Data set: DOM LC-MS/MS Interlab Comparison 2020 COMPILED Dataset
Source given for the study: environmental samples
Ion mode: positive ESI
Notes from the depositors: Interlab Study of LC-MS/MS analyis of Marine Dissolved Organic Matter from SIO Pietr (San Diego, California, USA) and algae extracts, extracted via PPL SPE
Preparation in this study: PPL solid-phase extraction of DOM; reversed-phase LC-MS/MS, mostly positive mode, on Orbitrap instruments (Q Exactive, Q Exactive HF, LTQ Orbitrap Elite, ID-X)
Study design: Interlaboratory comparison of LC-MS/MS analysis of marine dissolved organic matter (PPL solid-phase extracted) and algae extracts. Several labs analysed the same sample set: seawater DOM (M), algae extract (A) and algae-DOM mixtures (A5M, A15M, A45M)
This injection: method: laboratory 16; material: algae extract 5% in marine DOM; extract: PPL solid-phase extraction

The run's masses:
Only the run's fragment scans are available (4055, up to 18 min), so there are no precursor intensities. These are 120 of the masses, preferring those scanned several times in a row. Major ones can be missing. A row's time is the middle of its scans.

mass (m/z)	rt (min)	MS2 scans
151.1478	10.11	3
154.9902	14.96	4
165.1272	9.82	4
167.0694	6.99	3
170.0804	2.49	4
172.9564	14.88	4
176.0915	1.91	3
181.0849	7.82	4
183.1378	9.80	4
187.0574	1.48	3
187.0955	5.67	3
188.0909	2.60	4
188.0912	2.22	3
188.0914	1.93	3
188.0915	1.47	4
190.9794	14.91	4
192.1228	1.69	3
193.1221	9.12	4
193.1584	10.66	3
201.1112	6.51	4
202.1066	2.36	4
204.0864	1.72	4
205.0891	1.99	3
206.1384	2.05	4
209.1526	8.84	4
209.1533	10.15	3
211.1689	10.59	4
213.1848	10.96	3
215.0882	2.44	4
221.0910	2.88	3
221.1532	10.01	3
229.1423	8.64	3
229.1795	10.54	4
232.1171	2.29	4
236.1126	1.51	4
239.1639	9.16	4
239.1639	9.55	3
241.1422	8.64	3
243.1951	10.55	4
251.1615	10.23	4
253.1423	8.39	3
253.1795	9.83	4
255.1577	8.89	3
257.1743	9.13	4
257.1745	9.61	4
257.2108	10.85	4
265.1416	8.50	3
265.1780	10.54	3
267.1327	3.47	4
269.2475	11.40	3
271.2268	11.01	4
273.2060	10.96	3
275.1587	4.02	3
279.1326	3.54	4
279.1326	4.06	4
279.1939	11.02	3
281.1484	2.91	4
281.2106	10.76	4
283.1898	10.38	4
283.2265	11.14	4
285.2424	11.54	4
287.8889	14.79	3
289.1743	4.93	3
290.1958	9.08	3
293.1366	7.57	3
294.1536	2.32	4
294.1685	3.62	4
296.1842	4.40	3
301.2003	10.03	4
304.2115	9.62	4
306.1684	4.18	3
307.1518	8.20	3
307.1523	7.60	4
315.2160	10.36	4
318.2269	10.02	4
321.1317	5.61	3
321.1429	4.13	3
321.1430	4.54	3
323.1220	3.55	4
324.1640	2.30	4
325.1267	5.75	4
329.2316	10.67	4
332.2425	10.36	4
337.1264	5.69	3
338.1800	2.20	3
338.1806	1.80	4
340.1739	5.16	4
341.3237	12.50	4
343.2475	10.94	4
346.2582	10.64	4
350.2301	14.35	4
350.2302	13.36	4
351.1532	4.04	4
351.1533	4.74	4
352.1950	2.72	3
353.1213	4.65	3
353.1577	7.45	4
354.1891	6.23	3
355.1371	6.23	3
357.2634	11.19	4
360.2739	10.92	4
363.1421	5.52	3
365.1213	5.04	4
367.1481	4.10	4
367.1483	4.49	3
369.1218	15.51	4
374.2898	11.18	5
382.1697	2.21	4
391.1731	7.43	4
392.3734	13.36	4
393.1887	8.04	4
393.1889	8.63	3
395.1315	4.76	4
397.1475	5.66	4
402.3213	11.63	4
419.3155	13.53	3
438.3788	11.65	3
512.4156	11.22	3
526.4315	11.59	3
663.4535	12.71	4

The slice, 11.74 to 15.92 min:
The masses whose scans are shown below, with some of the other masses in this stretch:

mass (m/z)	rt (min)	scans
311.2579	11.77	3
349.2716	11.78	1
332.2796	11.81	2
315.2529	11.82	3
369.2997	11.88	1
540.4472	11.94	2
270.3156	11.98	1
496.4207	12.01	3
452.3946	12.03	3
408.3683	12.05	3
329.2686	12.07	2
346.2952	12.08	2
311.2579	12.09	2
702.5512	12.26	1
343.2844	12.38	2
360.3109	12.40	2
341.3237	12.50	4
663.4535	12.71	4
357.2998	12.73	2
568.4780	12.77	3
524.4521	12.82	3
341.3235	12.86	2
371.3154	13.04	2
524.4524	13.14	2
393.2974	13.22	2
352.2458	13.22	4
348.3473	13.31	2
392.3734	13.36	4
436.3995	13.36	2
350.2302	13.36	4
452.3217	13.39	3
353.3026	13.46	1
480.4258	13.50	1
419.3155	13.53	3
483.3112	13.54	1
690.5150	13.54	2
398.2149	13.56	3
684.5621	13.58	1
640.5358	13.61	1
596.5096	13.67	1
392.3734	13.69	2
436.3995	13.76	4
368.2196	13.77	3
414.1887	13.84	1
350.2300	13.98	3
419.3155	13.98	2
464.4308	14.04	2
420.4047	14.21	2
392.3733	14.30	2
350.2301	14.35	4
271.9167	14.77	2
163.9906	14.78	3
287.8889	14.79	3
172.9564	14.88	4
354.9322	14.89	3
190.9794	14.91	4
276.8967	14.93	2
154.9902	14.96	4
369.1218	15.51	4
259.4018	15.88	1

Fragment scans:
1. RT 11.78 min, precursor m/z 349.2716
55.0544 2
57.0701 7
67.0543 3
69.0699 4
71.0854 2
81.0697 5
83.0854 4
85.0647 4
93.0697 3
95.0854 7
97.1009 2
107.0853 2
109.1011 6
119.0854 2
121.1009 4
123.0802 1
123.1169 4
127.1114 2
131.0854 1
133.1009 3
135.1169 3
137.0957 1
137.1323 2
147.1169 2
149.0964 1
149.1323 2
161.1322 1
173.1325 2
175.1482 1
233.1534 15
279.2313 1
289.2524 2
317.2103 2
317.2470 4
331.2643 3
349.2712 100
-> Ion C20H38NaO3+, likely [M+Na]+ of C20H38O3; structure open. This ion alone may not settle the call. Confidence 0.75.
Peak assignments: 55.0544: C4H7+; 57.0701: C4H9+; 67.0543: C5H7+; 69.0699: C5H9+; 71.0854: C5H11+; 81.0697: C6H9+; 83.0854: C6H11+; 85.0647: C5H9O+; 93.0697: C7H9+; 95.0854: C7H11+; 97.1009: C7H13+; 107.0853: C8H11+; 109.1011: C8H13+; 119.0854: C9H11+; 121.1009: C9H13+; 123.0802: C8H11O+; 123.1169: C9H15+; 127.1114: C8H15O+; 131.0854: C10H11+; 133.1009: C10H13+; 135.1169: C10H15+; 137.0957: C9H13O+; 137.1323: C10H17+; 147.1169: C11H15+; 149.0964: C10H13O+; 149.1323: C11H17+; 161.1322: C12H17+; 173.1325: C13H17+; 175.1482: C13H19+; 279.2313: C18H31O2+; 289.2524: C20H33O+; 349.2712: C20H38NaO3+ precursor

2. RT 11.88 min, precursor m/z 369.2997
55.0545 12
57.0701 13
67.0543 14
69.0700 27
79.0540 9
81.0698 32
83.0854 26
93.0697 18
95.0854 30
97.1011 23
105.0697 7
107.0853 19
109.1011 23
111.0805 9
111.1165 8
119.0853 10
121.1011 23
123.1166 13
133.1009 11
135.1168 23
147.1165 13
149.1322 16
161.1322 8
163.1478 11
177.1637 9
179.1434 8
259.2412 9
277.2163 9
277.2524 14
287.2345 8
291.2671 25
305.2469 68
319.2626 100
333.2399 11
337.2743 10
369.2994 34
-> Ion C22H41O4+, likely [M+H]+ of C22H40O4; structure open. Confidence 0.86.
Peak assignments: 55.0545: C4H7+; 57.0701: C4H9+; 67.0543: C5H7+; 69.0700: C5H9+; 79.0540: C6H7+; 81.0698: C6H9+; 83.0854: C6H11+; 93.0697: C7H9+; 95.0854: C7H11+; 97.1011: C7H13+; 105.0697: C8H9+; 107.0853: C8H11+; 109.1011: C8H13+; 111.0805: C7H11O+; 111.1165: C8H15+; 119.0853: C9H11+; 121.1011: C9H13+; 123.1166: C9H15+; 133.1009: C10H13+; 135.1168: C10H15+; 147.1165: C11H15+; 149.1322: C11H17+; 161.1322: C12H17+; 163.1478: C12H19+; 177.1637: C13H21+; 179.1434: C12H19O+; 259.2412: C19H31+; 277.2524: C19H33O+ (C3H8O3 lost); 287.2345: C20H31O+; 291.2671: C20H35O+ (C2H6O3 lost); 305.2469: C20H33O2+; 319.2626: C21H35O2+; 337.2743: C21H37O3+ (CH4O lost); 369.2994: C22H41O4+ precursor

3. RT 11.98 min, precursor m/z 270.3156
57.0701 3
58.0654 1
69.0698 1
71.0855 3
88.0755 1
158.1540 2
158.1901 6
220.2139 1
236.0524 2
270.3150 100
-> Ion C18H40N+, likely [M]+ of C18H40N; structure open. Confidence 0.85.
Candidates for C18H40N [M]+, with the chance of each: Dimethyldioctylammonium, CCCCCCCC[N+](C)(C)CCCCCCCC, p=0.28; not listed, p=0.72
Peak assignments: 57.0701: C4H9+; 58.0654: C3H8N+; 69.0698: C5H9+; 71.0855: C5H11+; 158.1901: C10H24N+; 270.3150: C18H40N+ precursor

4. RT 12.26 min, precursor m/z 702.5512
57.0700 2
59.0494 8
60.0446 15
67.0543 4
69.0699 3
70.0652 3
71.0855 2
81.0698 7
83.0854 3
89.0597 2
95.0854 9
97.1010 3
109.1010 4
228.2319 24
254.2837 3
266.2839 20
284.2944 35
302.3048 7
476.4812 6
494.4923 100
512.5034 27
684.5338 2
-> Ion C39H76NO9+, likely [M+H]+ of C39H75NO9; structure open. Confidence 0.85.
Peak assignments: 59.0494: C3H7O+; 60.0446: C2H6NO+; 81.0698: C6H9+; 95.0854: C7H11+; 109.1010: C8H13+; 228.2319: C14H30NO+; 266.2839: C18H36N+; 284.2944: C18H38NO+; 302.3048: C18H40NO2+; 476.4812: C32H62NO+; 494.4923: C32H64NO2+; 512.5034: C32H66NO3+

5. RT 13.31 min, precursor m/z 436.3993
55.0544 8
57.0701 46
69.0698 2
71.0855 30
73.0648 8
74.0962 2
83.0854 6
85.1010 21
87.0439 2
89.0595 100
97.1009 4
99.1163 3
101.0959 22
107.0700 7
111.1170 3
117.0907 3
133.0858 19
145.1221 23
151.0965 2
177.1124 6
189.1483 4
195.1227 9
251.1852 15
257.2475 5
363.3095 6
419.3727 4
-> [M+NH4]+ of C24H50O5; a weak lead is 1-[2-[2-[2-(2-butoxyethoxy)ethoxy]ethoxy]ethoxy]dodecane, CCCCCCCCCCCCOCCOCCOCCOCCOCCCC or something close to it. Confidence 0.66.
Peak assignments: 55.0544: C4H7+; 57.0701: C4H9+; 71.0855: C5H11+; 73.0648: C4H9O+; 83.0854: C6H11+; 85.1010: C6H13+; 97.1009: C7H13+; 101.0959: C6H13O+; 107.0700: C4H11O3+; 145.1221: C8H17O2+; 195.1227: C8H19O5+; 251.1852: C12H27O5+; 363.3095: C20H43O5+ (C4H11N lost)

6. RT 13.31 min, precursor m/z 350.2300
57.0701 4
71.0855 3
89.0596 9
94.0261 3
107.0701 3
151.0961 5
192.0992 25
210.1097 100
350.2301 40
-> Ion C18H33NNaO4+, likely [M+Na]+ of C18H33NO4; structure open. Confidence 0.77.
Peak assignments: 151.0961: C6H15O4+; 192.0992: C9H15NNaO2+; 210.1097: C9H17NNaO3+; 350.2301: C18H33NNaO4+ precursor

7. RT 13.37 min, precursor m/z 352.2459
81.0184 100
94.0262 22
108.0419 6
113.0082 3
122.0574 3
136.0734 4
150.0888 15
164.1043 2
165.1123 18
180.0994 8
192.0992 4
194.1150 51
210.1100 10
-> Ion C18H35NNaO4+, likely [M+Na]+ of C18H35NO4; structure open. Confidence 0.78.
Candidates for C18H35NO4 [M+Na]+, with the chance of each: CCCCCCCCC1OOC(CCCCCCCC(N)=O)O1 (in silico), p=0.19; not listed, p=0.81
Peak assignments: 94.0262: C3H5NNaO+; 108.0419: C4H7NNaO+; 150.0888: C7H13NNaO+; 165.1123: C7H17O4+; 180.0994: C8H15NNaO2+; 194.1150: C9H17NNaO2+; 210.1100: C9H17NNaO3+

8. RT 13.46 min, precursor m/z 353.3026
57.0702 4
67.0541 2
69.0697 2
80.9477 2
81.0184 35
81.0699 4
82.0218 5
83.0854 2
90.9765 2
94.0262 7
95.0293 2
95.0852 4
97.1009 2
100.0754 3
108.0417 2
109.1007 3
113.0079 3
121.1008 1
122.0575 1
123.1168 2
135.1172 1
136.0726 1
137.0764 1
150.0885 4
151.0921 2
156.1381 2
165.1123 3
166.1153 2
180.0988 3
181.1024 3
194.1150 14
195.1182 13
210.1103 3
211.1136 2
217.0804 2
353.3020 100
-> Ion formula probably C20H42NaO3+. This ion alone may not settle the call.

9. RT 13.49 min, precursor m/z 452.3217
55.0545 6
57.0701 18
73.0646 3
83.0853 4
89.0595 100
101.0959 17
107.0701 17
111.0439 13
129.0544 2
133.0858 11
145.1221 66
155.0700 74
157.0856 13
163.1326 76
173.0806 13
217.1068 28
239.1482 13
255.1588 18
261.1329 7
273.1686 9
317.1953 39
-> Likely Bis[2-(2-butoxyethoxy)ethyl] hexandioate, CCCCOCCOCCOC(=O)CCCCC(=O)OCCOCCOCCCC (C22H42O8, [M+NH4]+). Confidence 0.71.
Candidates for C22H42O8 [M+NH4]+, with the chance of each: Bis[2-(2-butoxyethoxy)ethyl] hexandioate, CCCCOCCOCCOC(=O)CCCCC(=O)OCCOCCOCCCC, p=0.71; not listed, p=0.29
Peak assignments: 55.0545: C4H7+; 57.0701: C4H9+; 83.0853: C6H11+; 89.0595: C4H9O2+; 101.0959: C6H13O+; 107.0701: C4H11O3+; 111.0439: C6H7O2+; 133.0858: C6H13O3+; 145.1221: C8H17O2+; 155.0700: C8H11O3+; 157.0856: C8H13O3+; 163.1326: C8H19O3+; 173.0806: C8H13O4+; 217.1068: C10H17O5+; 239.1482: C10H23O6+

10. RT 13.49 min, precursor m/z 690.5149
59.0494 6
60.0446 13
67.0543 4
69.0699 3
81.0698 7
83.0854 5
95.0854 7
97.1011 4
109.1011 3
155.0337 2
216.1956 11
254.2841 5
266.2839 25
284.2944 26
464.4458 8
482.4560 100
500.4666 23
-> Probably HexCer 31:1;O4, C37H71NO10, as [M+H]+. Confidence 0.80.
Peak assignments: 59.0494: C3H7O+; 60.0446: C2H6NO+; 67.0543: C5H7+; 81.0698: C6H9+; 83.0854: C6H11+; 95.0854: C7H11+; 97.1011: C7H13+; 216.1956: C12H26NO2+; 254.2841: C17H36N+; 266.2839: C18H36N+; 284.2944: C18H38NO+; 464.4458: C30H58NO2+; 482.4560: C30H60NO3+; 500.4666: C30H62NO4+

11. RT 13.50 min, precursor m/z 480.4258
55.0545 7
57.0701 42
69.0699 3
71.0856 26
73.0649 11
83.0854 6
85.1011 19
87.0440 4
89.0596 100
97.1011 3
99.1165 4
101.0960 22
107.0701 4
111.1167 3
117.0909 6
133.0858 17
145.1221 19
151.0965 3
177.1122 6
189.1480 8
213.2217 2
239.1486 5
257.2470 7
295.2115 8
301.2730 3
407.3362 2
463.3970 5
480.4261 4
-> [M+NH4]+ of C26H54O6; a weak lead is CCCCCCCCCCCCOCCOCCOCCOCCOCCOCCCC or something close to it. Confidence 0.69.
Peak assignments: 55.0545: C4H7+; 57.0701: C4H9+; 71.0856: C5H11+; 73.0649: C4H9O+; 83.0854: C6H11+; 85.1011: C6H13+; 87.0440: C4H7O2+; 101.0960: C6H13O+; 107.0701: C4H11O3+; 117.0909: C6H13O2+; 145.1221: C8H17O2+; 189.1480: C10H21O3+; 239.1486: C10H23O6+; 257.2470: C16H33O2+; 295.2115: C14H31O6+; 463.3970: C26H55O6+ (NH3 lost); 480.4261: C26H58NO6+ precursor

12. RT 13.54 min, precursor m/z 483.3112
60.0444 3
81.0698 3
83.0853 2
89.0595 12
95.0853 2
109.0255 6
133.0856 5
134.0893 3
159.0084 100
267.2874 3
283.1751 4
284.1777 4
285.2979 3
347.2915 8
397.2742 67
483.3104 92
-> Ion formula probably C25H48NaO5S+. Confidence 0.78.
Peak assignments: 109.0255: C4H6NaO2+; 159.0084: C4H8NaO3S+; 483.3104: C25H48NaO5S+ precursor

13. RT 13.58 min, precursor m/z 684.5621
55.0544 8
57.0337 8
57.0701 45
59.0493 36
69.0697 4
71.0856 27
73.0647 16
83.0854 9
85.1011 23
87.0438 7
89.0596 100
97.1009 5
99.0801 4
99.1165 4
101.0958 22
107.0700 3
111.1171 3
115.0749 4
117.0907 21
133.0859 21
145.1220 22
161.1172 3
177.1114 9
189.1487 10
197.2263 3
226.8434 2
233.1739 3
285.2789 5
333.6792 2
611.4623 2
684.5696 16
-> [M+NH4]+ of C36H74O10; a weak lead is CCCCCCCCCCCCCCCCCCOCCOCCOCCOCCOCCOCCOCCOCCOCCO or something close to it. Confidence 0.58.
Peak assignments: 55.0544: C4H7+; 57.0337: C3H5O+; 57.0701: C4H9+; 59.0493: C3H7O+; 71.0856: C5H11+; 73.0647: C4H9O+; 83.0854: C6H11+; 85.1011: C6H13+; 87.0438: C4H7O2+; 97.1009: C7H13+; 99.1165: C7H15+; 101.0958: C6H13O+; 115.0749: C6H11O2+; 117.0907: C6H13O2+; 145.1220: C8H17O2+; 189.1487: C10H21O3+; 285.2789: C18H37O2+

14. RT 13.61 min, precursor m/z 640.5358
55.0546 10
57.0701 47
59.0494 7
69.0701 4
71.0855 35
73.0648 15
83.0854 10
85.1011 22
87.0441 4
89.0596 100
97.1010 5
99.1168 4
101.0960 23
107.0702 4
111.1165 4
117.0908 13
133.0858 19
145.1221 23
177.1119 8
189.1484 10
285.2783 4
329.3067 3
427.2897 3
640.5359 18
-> [M+NH4]+ of C34H70O9; a weak lead is CCCCCCCCCCCCCCCCCCOCCOCCOCCOCCOCCOCCOCCOCCO or something close to it. Confidence 0.53.
Candidates for C34H70O9 [M+NH4]+, with the chance of each: CCCCCCCCCCCCCCCCCCOCCOCCOCCOCCOCCOCCOCCOCCO, p=0.42; not listed, p=0.58
Peak assignments: 55.0546: C4H7+; 57.0701: C4H9+; 59.0494: C3H7O+; 71.0855: C5H11+; 73.0648: C4H9O+; 83.0854: C6H11+; 85.1011: C6H13+; 87.0441: C4H7O2+; 97.1010: C7H13+; 101.0960: C6H13O+; 117.0908: C6H13O2+; 145.1221: C8H17O2+; 189.1484: C10H21O3+; 285.2783: C18H37O2+; 640.5359: C34H74NO9+ precursor

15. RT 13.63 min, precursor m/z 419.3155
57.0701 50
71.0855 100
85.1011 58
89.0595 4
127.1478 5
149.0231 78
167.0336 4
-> Ion C26H43O4+, likely [M+H]+ of C26H42O4; structure open. Confidence 0.98.
Peak assignments: 57.0701: C4H9+; 71.0855: C5H11+; 85.1011: C6H13+; 127.1478: C9H19+; 149.0231: C8H5O3+

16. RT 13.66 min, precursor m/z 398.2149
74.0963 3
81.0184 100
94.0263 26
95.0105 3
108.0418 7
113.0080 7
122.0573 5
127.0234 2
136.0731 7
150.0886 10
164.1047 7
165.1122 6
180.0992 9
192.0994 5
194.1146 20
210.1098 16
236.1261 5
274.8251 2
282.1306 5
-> Ion formula probably C18H33NNaO7+. This ion alone may not settle the call. Confidence 0.61.
Peak assignments: 94.0263: C3H5NNaO+; 108.0418: C4H7NNaO+; 122.0573: C5H9NNaO+; 136.0731: C6H11NNaO+; 150.0886: C7H13NNaO+; 164.1047: C8H15NNaO+; 165.1122: C7H17O4+; 180.0992: C8H15NNaO2+; 192.0994: C9H15NNaO2+; 194.1146: C9H17NNaO2+; 210.1098: C9H17NNaO3+; 236.1261: C11H19NNaO3+; 282.1306: C12H21NNaO5+

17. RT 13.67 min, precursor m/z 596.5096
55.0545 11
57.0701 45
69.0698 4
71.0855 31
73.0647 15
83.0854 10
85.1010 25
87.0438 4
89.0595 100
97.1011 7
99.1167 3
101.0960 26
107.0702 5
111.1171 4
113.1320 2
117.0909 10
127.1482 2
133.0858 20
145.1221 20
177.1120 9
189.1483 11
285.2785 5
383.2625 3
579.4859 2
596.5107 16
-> Ion C32H70NO8+, likely [M+NH4]+ of C32H66O8; structure open. Confidence 0.83.
Candidates for C32H66O8 [M+NH4]+, with the chance of each: CCCCCCCCCCCCCCCCCCOCCOCCOCCOCCOCCOCCOCCO, p=0.49; not listed, p=0.51
Peak assignments: 55.0545: C4H7+; 57.0701: C4H9+; 71.0855: C5H11+; 73.0647: C4H9O+; 83.0854: C6H11+; 85.1010: C6H13+; 97.1011: C7H13+; 101.0960: C6H13O+; 107.0702: C4H11O3+; 117.0909: C6H13O2+; 145.1221: C8H17O2+; 189.1483: C10H21O3+; 285.2785: C18H37O2+; 596.5107: C32H70NO8+ precursor

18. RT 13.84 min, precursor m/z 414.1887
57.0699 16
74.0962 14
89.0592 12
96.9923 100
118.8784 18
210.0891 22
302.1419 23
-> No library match. Formula candidates: C16H33NO9P+ 0.53. The first would be C16H32NO9P as [M+H]+. Under C16H33NO9P+: fragments: 210.0891 C7H17NO4P+, 96.9923 C4HO3+, 89.0592 C4H9O2+, 74.0962 C4H12N+, 57.0699 C4H9+.

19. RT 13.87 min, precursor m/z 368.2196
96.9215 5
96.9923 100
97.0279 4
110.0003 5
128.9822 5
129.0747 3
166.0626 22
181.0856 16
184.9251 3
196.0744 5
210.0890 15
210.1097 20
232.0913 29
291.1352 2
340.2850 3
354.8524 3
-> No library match. Formula candidates: C16H35NO6P+ 0.15.

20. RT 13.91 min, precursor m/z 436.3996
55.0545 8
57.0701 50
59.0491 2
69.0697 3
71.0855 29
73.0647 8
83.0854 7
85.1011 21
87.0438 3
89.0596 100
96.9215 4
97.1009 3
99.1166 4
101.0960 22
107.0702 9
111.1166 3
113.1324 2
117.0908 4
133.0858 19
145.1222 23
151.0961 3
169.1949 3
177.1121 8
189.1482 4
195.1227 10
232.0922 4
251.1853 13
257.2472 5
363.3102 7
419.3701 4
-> [M+NH4]+ of C24H50O5; a weak lead is 1-[2-[2-[2-(2-butoxyethoxy)ethoxy]ethoxy]ethoxy]dodecane, CCCCCCCCCCCCOCCOCCOCCOCCOCCCC or something close to it. Confidence 0.66.
Peak assignments: 55.0545: C4H7+; 57.0701: C4H9+; 71.0855: C5H11+; 73.0647: C4H9O+; 83.0854: C6H11+; 85.1011: C6H13+; 99.1166: C7H15+; 101.0960: C6H13O+; 107.0702: C4H11O3+; 145.1222: C8H17O2+; 195.1227: C8H19O5+; 251.1853: C12H27O5+; 363.3102: C20H43O5+ (C4H11N lost); 419.3701: C24H51O5+ (NH3 lost)

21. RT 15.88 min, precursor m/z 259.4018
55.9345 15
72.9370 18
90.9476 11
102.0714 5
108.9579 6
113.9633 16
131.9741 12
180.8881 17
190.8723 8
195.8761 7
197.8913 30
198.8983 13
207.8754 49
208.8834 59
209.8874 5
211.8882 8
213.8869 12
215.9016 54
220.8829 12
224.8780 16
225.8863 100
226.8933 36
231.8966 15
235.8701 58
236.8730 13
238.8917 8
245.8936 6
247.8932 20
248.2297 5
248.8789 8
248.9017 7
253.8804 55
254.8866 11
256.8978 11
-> Likely inorganic or metal-containing ion. Confidence 0.80.

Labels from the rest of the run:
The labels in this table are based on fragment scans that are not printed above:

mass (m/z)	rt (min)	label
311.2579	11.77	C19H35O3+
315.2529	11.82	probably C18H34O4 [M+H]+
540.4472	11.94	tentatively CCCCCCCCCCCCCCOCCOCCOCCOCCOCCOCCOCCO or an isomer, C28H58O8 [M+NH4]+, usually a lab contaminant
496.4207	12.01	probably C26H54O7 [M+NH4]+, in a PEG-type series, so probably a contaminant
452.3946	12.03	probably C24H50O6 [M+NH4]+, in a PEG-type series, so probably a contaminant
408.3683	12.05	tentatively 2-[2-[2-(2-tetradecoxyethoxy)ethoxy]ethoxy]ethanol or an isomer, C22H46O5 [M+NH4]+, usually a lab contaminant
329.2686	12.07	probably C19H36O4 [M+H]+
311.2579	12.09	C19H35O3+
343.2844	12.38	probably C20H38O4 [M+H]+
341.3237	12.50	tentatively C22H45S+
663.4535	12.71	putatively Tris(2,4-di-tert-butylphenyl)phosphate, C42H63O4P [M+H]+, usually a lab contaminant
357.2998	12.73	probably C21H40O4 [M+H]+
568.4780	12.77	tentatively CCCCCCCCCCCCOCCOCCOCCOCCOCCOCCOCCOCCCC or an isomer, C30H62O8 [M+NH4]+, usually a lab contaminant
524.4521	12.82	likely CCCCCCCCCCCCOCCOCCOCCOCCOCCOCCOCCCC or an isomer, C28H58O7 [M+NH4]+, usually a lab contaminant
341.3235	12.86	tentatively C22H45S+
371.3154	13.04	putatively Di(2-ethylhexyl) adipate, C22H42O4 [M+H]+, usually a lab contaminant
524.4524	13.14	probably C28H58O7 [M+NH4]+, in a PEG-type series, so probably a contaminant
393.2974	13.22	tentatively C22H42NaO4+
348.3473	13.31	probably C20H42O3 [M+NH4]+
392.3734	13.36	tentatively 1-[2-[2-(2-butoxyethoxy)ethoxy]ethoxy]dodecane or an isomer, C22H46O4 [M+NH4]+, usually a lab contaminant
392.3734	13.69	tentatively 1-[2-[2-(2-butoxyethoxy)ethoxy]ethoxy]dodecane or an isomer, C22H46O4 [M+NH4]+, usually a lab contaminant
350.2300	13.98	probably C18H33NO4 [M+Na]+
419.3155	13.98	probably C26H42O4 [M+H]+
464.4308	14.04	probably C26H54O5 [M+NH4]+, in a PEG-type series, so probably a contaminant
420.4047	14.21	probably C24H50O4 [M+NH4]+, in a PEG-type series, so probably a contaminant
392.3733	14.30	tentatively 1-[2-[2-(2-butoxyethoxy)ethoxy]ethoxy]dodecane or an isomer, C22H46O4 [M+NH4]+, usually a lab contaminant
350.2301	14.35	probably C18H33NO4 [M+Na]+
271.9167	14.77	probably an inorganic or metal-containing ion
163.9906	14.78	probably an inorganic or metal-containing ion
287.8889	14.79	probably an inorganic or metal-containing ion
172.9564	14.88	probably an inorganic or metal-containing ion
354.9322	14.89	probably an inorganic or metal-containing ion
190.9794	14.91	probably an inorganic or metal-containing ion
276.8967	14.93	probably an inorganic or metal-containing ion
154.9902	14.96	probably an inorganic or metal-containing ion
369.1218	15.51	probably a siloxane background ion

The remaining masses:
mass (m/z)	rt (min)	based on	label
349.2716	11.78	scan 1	probably C20H38O3 [M+Na]+
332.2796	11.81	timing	probably [M+NH4]+ of the molecule that gives 315.2529 (C18H34O4)
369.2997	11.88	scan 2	probably C22H40O4 [M+H]+
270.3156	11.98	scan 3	probably C18H40N [M]+
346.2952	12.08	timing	probably [M+NH4]+ of the molecule that gives 329.2686 (C19H36O4)
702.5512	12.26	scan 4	probably C39H75NO9 [M+H]+
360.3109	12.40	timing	probably [M+NH4]+ of the molecule that gives 343.2844 (C20H38O4)
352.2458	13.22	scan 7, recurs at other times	probably C18H35NO4 [M+Na]+ (perhaps background, or a peak's tail)
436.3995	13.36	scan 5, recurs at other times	tentatively 1-[2-[2-[2-(2-butoxyethoxy)ethoxy]ethoxy]ethoxy]dodecane or an isomer, C24H50O5 [M+NH4]+, usually a lab contaminant (perhaps background, or a peak's tail)
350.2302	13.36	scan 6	probably C18H33NO4 [M+Na]+
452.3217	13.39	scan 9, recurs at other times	likely Bis[2-(2-butoxyethoxy)ethyl] hexandioate, C22H42O8 [M+NH4]+, usually a lab contaminant (perhaps background, or a peak's tail)
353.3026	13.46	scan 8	tentatively C20H42NaO3+
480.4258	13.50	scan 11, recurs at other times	tentatively CCCCCCCCCCCCOCCOCCOCCOCCOCCOCCCC or an isomer, C26H54O6 [M+NH4]+, usually a lab contaminant (perhaps background, or a peak's tail)
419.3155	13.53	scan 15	probably C26H42O4 [M+H]+
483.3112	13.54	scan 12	tentatively C25H48NaO5S+
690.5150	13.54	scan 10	likely HexCer 31:1;O4, C37H71NO10 [M+H]+
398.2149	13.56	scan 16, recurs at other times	tentatively C18H33NNaO7+ (perhaps background, or a peak's tail)
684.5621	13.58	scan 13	tentatively CCCCCCCCCCCCCCCCCCOCCOCCOCCOCCOCCOCCOCCOCCOCCO or an isomer, C36H74O10 [M+NH4]+, usually a lab contaminant
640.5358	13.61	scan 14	tentatively CCCCCCCCCCCCCCCCCCOCCOCCOCCOCCOCCOCCOCCOCCO or an isomer, C34H70O9 [M+NH4]+, usually a lab contaminant
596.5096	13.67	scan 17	probably C32H66O8 [M+NH4]+, in a PEG-type series, so probably a contaminant
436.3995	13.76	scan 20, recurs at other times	tentatively 1-[2-[2-[2-(2-butoxyethoxy)ethoxy]ethoxy]ethoxy]dodecane or an isomer, C24H50O5 [M+NH4]+, usually a lab contaminant (perhaps background, or a peak's tail)
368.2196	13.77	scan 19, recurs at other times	unassigned (perhaps background, or a peak's tail)
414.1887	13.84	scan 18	unassigned
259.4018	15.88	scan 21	probably an inorganic or metal-containing ion

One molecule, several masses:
- At 11.82 min, 2 masses probably come from one molecule, C18H34O4: 315.2529 [M+H]+ and 332.2796 [M+NH4]+.
- At 12.07 min, 2 masses probably come from one molecule, C19H36O4: 329.2686 [M+H]+ and 346.2952 [M+NH4]+.
- At 12.38 min, 2 masses probably come from one molecule, C20H38O4: 343.2844 [M+H]+ and 360.3109 [M+NH4]+.